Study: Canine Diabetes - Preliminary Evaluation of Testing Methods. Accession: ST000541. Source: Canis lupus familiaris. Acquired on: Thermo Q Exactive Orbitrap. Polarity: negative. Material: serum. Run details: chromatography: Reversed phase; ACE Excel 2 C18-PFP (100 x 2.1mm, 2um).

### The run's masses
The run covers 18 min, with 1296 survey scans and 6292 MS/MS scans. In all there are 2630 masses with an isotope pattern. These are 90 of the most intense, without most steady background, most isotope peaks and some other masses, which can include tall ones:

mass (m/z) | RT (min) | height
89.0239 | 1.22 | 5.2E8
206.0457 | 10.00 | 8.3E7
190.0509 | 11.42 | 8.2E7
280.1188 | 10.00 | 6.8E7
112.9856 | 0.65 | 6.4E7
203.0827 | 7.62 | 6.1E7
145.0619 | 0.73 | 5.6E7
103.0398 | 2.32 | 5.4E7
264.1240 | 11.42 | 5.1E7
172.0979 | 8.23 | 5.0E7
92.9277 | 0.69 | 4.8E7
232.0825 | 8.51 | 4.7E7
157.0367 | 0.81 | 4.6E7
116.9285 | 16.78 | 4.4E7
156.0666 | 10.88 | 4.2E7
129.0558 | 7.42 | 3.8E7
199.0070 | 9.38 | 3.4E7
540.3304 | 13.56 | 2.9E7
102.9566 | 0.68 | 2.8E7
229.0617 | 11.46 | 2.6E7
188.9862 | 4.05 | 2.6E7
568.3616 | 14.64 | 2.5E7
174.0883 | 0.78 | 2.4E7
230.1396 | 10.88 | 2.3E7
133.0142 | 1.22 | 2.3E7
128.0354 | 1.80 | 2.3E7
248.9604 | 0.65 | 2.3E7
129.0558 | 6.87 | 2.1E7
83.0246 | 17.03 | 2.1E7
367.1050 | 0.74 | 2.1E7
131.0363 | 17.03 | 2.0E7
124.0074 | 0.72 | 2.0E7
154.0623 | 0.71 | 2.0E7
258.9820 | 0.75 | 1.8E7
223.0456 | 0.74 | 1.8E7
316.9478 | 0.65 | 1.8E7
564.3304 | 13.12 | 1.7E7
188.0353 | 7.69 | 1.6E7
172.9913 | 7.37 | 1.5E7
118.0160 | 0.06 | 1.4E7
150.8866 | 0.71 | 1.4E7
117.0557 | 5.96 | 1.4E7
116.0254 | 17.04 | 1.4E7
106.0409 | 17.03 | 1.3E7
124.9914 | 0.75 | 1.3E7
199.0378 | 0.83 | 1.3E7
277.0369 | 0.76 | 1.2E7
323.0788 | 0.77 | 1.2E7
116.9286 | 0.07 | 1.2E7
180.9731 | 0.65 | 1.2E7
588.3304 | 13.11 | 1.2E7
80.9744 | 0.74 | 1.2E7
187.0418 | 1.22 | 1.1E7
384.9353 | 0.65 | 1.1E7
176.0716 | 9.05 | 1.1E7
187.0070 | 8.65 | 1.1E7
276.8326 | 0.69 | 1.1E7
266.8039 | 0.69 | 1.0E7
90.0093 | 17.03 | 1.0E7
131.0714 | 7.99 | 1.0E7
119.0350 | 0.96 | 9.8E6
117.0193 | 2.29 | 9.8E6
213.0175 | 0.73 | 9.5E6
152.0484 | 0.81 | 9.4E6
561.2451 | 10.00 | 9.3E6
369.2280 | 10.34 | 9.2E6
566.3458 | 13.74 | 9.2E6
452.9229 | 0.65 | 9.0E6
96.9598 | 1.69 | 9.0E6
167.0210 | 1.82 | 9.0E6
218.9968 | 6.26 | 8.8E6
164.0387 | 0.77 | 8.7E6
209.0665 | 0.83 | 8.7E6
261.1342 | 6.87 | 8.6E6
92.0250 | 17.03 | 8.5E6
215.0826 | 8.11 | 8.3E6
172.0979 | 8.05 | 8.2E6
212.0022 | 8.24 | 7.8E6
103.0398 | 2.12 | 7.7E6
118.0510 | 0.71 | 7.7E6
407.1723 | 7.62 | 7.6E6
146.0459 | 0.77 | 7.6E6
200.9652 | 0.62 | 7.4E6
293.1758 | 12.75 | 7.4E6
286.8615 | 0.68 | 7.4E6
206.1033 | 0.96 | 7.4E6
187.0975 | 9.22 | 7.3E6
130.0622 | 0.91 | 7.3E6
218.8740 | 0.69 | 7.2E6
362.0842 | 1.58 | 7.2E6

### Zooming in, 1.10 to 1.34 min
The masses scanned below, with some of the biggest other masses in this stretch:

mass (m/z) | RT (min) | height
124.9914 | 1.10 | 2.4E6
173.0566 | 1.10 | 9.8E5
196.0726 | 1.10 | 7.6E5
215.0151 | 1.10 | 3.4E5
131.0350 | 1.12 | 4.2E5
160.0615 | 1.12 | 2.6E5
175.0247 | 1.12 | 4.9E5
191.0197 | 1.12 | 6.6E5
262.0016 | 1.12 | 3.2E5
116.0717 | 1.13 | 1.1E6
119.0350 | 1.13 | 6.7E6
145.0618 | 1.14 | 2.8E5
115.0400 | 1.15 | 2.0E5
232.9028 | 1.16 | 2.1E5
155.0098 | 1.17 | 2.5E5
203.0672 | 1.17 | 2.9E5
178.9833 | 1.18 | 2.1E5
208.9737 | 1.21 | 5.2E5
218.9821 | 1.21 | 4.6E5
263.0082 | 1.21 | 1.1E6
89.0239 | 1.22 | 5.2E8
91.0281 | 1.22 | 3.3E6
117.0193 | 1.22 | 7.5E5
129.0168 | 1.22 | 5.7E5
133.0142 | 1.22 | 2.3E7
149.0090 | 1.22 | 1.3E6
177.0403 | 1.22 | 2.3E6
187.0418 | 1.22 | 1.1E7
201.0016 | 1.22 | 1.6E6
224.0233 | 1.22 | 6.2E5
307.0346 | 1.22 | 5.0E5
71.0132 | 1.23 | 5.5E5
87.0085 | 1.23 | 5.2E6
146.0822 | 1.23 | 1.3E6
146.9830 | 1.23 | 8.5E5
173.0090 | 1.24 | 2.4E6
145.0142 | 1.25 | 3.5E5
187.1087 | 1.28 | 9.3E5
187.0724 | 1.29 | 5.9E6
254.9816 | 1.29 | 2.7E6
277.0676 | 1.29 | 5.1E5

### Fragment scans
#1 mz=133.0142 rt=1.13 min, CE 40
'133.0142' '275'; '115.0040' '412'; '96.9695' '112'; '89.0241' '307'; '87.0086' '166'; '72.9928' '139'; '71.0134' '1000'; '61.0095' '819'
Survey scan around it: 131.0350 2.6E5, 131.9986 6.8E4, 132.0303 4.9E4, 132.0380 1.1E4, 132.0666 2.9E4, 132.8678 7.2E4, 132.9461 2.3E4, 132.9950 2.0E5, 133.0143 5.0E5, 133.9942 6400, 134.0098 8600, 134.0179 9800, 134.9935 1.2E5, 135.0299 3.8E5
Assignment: Composition C4H5O5-; not identified further. Estimated probability 1.00.
Annotated peaks:
133.0142 = C4H5O5- precursor
115.0040 = C4H3O4- loss of H2O
89.0241 = C3H5O3- loss of CO2
87.0086 = C3H3O3- loss of CH2O2
72.9928 = C2HO3- loss of C2H4O2
71.0134 = C3H3O2- loss of CH2O3

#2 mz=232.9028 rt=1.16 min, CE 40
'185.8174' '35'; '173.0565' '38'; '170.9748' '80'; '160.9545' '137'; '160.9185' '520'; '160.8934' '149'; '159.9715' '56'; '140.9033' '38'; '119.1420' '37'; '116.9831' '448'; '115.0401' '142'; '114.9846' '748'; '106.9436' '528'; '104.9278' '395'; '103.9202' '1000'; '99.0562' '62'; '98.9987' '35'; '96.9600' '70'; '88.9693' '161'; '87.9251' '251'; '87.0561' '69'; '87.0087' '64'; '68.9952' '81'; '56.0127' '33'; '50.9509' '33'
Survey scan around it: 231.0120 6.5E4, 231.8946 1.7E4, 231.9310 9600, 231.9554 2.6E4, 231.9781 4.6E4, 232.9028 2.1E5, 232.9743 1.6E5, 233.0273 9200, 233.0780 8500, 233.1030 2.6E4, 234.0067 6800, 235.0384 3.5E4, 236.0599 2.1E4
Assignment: Reads as inorganic or metal-containing ion. Estimated probability 0.80. The spectrum may be mixed.

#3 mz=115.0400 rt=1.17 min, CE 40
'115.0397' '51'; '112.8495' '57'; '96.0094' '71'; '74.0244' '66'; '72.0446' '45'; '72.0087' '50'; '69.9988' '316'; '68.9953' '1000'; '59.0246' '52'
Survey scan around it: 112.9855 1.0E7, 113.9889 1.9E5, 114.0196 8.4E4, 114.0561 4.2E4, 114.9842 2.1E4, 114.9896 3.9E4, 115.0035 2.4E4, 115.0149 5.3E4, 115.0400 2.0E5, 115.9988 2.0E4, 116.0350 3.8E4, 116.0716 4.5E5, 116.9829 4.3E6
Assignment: C5H7O3-; most likely C5H8O3 as [M-H]-. No structure assigned. Much of the strong signal is not assigned to this ion.

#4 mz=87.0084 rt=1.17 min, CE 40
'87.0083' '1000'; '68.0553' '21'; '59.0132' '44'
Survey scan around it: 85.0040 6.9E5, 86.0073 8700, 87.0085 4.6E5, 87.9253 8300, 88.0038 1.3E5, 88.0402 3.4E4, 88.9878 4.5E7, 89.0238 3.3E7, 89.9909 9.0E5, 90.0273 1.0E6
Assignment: Composition C3H3O3-; not identified further. May be an in-source fragment. Estimated probability 0.98.
Annotated peaks:
87.0083 = C3H3O3- precursor
59.0132 = C2H3O2- loss of CO

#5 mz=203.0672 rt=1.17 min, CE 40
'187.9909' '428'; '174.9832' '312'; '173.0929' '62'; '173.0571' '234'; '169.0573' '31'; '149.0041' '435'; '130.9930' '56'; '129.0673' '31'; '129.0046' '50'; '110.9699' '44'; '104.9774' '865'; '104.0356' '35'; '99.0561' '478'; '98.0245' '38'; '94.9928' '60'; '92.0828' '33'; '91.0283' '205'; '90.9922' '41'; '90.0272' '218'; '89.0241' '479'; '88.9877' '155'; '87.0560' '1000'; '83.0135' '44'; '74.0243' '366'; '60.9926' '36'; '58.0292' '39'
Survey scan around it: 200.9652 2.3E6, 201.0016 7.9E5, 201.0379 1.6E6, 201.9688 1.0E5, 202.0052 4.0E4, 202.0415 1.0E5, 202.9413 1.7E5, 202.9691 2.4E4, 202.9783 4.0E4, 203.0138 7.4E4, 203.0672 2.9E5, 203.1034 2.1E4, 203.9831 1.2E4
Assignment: Best ion formula, uncertain: C7H11N2O5-. Estimated probability 0.82. Class: Carboxylic acids and derivatives. The spectrum may be mixed.
Annotated peaks:
173.0571 = C6H9N2O4- loss of CH2O
99.0561 = C4H7N2O-
89.0241 = C3H5O3-
88.9877 = C2HO4-
87.0560 = C3H7N2O-
83.0135 = C4H3O2-
74.0243 = C2H4NO2-
Chance of each structure for C7H12N2O5 [M-H]-:
2-[(2-acetamidoacetyl)amino]-3-hydroxypropanoic acid, CC(=O)NCC(=O)NC(CO)C(=O)O: 0.38
2-[[(2S)-2-acetamido-3-hydroxypropanoyl]amino]acetic acid, CC(=O)NC(CO)C(=O)NCC(=O)O: 0.04
none of these: 0.58

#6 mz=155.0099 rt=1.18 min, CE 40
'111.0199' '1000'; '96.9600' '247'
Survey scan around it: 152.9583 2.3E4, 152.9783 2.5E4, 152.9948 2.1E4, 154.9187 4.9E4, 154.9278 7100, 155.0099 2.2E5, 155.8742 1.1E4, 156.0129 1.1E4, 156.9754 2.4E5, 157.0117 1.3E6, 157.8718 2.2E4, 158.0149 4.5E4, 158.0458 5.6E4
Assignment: C5H3N2O4-; most likely C5H4N2O4 as [M-H]-. No structure assigned. Estimated probability 0.98.
Annotated peaks:
111.0199 = C4H3N2O2- loss of CO2
Chance of each structure for C5H4N2O4 [M-H]-:
Orotic acid, O=C(O)c1cc(O)nc(O)n1: 0.12
2,4-dihydroxypyrimidine-5-carboxylic acid, O=C(O)c1c[nH]c(=O)[nH]c1=O: 0.06
1H-pyrazole-3,5-dicarboxylic acid, O=C(O)c1cc(C(=O)O)[nH]n1: 0.03
none of these: 0.79

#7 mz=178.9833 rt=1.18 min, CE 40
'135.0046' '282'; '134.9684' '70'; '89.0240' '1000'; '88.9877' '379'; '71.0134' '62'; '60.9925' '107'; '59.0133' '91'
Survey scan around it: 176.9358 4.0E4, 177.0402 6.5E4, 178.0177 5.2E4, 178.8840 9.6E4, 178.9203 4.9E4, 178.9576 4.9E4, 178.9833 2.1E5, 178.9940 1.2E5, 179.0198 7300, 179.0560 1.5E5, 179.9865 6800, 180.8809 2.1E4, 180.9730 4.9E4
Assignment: No annotation. The spectrum may be mixed.

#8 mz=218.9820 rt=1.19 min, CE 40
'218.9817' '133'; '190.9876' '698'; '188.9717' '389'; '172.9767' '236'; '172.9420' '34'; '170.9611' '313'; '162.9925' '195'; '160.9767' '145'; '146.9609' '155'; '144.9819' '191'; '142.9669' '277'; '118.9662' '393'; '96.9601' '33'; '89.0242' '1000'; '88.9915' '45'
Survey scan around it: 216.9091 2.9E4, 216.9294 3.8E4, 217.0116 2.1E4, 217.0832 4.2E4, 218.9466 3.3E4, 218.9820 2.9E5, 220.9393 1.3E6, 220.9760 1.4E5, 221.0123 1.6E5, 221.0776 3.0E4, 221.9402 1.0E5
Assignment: Reads as inorganic or metal-containing ion. Estimated probability 0.80.

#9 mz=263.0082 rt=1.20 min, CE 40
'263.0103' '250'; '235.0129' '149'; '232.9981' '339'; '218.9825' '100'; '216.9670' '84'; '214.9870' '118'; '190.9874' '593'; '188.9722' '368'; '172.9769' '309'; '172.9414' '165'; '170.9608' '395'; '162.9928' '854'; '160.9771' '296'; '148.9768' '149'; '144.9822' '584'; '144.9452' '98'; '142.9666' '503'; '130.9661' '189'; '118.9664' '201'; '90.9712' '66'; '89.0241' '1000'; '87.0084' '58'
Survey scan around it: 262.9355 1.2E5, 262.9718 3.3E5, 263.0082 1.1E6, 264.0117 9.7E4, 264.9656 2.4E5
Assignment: Reads as inorganic or metal-containing ion. Estimated probability 0.80.

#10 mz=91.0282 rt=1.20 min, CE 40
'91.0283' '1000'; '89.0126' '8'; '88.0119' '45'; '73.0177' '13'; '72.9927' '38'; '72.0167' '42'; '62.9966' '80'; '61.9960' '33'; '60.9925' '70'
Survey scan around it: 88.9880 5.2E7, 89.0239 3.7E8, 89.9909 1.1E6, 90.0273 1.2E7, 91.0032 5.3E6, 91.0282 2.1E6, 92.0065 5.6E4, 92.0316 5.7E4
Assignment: Precursor loses C2H4 to 62.9966. The spectrum may be mixed.

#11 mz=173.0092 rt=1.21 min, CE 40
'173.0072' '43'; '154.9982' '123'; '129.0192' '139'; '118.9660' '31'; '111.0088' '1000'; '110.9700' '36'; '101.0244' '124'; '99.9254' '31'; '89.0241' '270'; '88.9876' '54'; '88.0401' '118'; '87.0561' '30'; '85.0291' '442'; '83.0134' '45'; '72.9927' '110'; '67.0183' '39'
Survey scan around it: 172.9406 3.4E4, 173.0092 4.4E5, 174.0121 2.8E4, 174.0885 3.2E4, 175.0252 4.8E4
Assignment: C6H5O6-; most likely C6H6O6 as [M-H]-. No structure assigned. Estimated probability 0.94.
Annotated peaks:
173.0072 = C6H5O6- precursor
129.0192 = C5H5O4- loss of CO2
111.0088 = C5H3O3- loss of CH2O3
101.0244 = C4H5O3- loss of C2O3
89.0241 = C3H5O3- loss of C3O3
88.9876 = C2HO4- loss of C4H4O2
85.0291 = C4H5O2- loss of C2O4
83.0134 = C4H3O2- loss of C2H2O4
72.9927 = C2HO3-
Chance of each structure:
5-oxooxolane-2,3-dicarboxylic acid, O=C1CC(C(=O)O)C(C(=O)O)O1 as [M-H]-: 0.25
Citric acid, O=C(O)CC(O)(CC(=O)O)C(=O)O as [M-H-H2O]-: 0.12
O=C1OC2C(O)C(=O)OC2C1O as [M-H]-: 0.06
7,8-dihydroxy-2,5-dioxabicyclo[2.2.2]octane-3,6-dione, O=C1OC2C(=O)OC1C(O)C2O as [M-H]-: 0.06
3-(carboxymethyl)-4-oxooxetane-2-carboxylic acid, O=C(O)CC1C(=O)OC1C(=O)O as [M-H]-: 0.05
none of these: 0.46

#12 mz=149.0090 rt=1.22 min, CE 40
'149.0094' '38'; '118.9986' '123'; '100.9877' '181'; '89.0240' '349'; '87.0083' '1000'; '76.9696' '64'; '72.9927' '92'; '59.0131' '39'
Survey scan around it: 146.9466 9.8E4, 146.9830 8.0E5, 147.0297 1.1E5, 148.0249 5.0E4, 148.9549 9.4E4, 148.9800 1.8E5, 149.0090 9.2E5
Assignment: Composition C4H5O6-; not identified further. Estimated probability 1.00.
Annotated peaks:
149.0094 = C4H5O6- precursor
118.9986 = C3H3O5- loss of CH2O
100.9877 = C3HO4- loss of CH4O2
87.0083 = C3H3O3- loss of CH2O3
72.9927 = C2HO3- loss of C2H4O3

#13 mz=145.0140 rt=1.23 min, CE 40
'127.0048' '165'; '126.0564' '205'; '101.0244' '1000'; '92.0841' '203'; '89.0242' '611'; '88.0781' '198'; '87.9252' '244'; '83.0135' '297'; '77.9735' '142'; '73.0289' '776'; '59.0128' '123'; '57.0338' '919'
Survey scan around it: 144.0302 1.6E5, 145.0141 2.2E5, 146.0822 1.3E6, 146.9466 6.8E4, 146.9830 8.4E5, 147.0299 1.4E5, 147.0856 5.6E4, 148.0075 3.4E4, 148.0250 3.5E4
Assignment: C5H5O5-; most likely C5H6O5 as [M-H]-. No structure assigned. Estimated probability 0.93.
Annotated peaks:
101.0244 = C4H5O3- loss of CO2
89.0242 = C3H5O3- loss of C2O2
83.0135 = C4H3O2- loss of CH2O3
73.0289 = C3H5O2- loss of C2O3
57.0338 = C3H5O- loss of C2O4
Chance of each structure for C5H6O5 [M-H]-:
Alpha-ketoglutaric acid, O=C(O)CCC(=O)C(=O)O: 0.39
2-hydroxy-2-pentenedioic acid, O=C(O)CC=C(O)C(=O)O: 0.24
Acetonedicarboxylic acid, O=C(O)CC(=O)CC(=O)O: 0.09
none of these: 0.28

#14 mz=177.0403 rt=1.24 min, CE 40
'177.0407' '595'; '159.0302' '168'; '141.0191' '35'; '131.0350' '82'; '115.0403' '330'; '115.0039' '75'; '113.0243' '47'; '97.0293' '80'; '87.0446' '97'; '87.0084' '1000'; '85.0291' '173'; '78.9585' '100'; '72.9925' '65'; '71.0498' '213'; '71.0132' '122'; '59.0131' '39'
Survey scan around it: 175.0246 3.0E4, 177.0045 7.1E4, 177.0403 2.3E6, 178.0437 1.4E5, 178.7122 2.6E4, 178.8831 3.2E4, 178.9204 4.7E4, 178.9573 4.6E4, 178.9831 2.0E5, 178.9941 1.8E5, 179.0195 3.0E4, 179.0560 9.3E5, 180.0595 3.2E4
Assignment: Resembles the [M-H]- spectrum of Citramalic acid (CC(O)(CC(=O)O)C(=O)O, m/z 147.0299); the precursor differs by +CH2O. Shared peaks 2, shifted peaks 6. Ion C6H9O6-, neutral C6H10O6. The scaffold is a hypothesis.
Annotated peaks:
177.0407 = C6H9O6- precursor
159.0302 = C6H7O5- loss of H2O
115.0403 = C5H7O3- loss of CH2O3
87.0446 = C4H7O2- loss of C2H2O4
87.0084 = C3H3O3- loss of C3H6O3
85.0291 = C4H5O2- loss of C2H4O4
71.0498 = C4H7O-
71.0132 = C3H3O2-
59.0131 = C2H3O2-

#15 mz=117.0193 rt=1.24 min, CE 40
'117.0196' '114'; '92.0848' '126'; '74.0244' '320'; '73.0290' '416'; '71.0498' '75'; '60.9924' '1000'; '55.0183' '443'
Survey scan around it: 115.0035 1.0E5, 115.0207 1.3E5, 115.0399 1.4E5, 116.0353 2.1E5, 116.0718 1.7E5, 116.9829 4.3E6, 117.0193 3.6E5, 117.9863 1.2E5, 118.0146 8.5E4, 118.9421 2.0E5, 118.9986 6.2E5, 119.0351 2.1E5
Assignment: Composition C4H5O4-; not identified further. Estimated probability 1.00.
Annotated peaks:
117.0196 = C4H5O4- precursor
73.0290 = C3H5O2- loss of CO2
60.9924 = CHO3- loss of C3H4O
55.0183 = C3H3O- loss of CH2O3

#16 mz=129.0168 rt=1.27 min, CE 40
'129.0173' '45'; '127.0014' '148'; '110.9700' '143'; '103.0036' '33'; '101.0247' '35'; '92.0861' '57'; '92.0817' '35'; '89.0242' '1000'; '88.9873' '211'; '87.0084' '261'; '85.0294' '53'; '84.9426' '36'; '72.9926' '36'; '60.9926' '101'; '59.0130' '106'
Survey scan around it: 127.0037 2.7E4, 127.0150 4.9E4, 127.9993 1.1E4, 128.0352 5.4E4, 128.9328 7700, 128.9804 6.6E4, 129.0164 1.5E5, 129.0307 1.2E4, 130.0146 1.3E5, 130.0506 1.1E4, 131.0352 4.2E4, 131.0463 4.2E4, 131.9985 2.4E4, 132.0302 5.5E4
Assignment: Unknown.

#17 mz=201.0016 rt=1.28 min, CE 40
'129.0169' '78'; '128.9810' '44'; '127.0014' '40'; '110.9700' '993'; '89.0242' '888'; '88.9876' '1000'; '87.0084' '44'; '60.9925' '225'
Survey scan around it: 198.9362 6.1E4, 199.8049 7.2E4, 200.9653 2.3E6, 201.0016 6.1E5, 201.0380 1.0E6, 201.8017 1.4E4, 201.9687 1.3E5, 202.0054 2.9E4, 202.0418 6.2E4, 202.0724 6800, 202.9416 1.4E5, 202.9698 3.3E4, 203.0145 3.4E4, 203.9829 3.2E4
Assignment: Composition C5H6NaO7-; not identified further. This ion alone may not settle the call. Estimated probability 0.98.
Annotated peaks:
129.0169 = C3H6NaO4- loss of C2O3
128.9810 = C2H2NaO5- loss of C3H4O2
110.9700 = C2NaO4- loss of C3H6O3
89.0242 = C3H5O3-
88.9876 = C2HO4-
87.0084 = C3H3O3-
60.9925 = CHO3-

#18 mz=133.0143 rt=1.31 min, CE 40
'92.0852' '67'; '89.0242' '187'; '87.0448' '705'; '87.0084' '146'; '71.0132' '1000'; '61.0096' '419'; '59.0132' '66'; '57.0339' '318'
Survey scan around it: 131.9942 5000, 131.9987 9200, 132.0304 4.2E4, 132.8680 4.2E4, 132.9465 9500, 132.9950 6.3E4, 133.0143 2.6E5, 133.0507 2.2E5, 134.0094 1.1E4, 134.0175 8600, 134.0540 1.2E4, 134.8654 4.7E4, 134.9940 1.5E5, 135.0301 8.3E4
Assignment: Composition C4H5O5-; not identified further. Estimated probability 1.00.
Annotated peaks:
89.0242 = C3H5O3- loss of CO2
87.0084 = C3H3O3- loss of CH2O2
71.0132 = C3H3O2- loss of CH2O3
59.0132 = C2H3O2- loss of C2H2O3

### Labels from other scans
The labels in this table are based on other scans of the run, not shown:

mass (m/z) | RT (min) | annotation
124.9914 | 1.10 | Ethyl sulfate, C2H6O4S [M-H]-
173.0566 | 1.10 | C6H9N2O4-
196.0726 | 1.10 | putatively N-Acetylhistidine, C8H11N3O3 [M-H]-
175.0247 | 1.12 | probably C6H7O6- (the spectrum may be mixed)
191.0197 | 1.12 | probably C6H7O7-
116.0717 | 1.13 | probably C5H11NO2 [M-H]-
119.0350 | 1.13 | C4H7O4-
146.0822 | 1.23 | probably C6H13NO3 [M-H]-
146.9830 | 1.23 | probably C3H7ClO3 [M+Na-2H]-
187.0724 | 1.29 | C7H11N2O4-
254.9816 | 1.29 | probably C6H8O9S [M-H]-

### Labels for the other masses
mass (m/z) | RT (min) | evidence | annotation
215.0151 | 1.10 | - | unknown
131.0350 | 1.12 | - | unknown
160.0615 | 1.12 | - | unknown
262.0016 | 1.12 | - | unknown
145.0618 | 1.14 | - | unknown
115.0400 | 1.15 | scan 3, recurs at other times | probably C5H8O3 [M-H]- (the spectrum may be mixed) (perhaps background, or a peak's tail)
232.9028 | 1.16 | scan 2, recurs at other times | probably an inorganic or metal-containing ion (perhaps background, or a peak's tail)
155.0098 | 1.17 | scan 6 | probably C5H4N2O4 [M-H]-
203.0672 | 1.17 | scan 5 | tentatively C7H11N2O5- (the spectrum may be mixed)
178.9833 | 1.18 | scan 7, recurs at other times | unknown (perhaps background, or a peak's tail)
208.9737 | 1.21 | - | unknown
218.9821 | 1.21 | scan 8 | probably an inorganic or metal-containing ion
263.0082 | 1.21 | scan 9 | probably an inorganic or metal-containing ion
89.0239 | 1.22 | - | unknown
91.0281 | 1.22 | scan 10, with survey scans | probably an isotope peak of 89.0239
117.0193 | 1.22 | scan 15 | C4H5O4-
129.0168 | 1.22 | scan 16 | unknown
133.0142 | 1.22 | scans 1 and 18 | C4H5O5-
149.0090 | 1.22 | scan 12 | C4H5O6-
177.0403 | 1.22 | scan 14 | probably C6H10O6 [M-H]-
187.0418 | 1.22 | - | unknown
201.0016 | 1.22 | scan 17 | probably C5H6NaO7-
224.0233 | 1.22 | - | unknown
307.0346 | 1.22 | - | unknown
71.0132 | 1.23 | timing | probably an in-source fragment of the molecule that gives 177.0403 (C6H10O6)
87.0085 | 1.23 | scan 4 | probably C3H3O3-
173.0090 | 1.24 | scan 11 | probably C6H6O6 [M-H]-
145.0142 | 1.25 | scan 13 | probably C5H6O5 [M-H]-
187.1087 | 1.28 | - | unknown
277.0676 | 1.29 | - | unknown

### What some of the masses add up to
- At 1.22 min, 2 masses probably come from one molecule, C6H10O6: 177.0403 [M-H]- and 71.0132 fragment.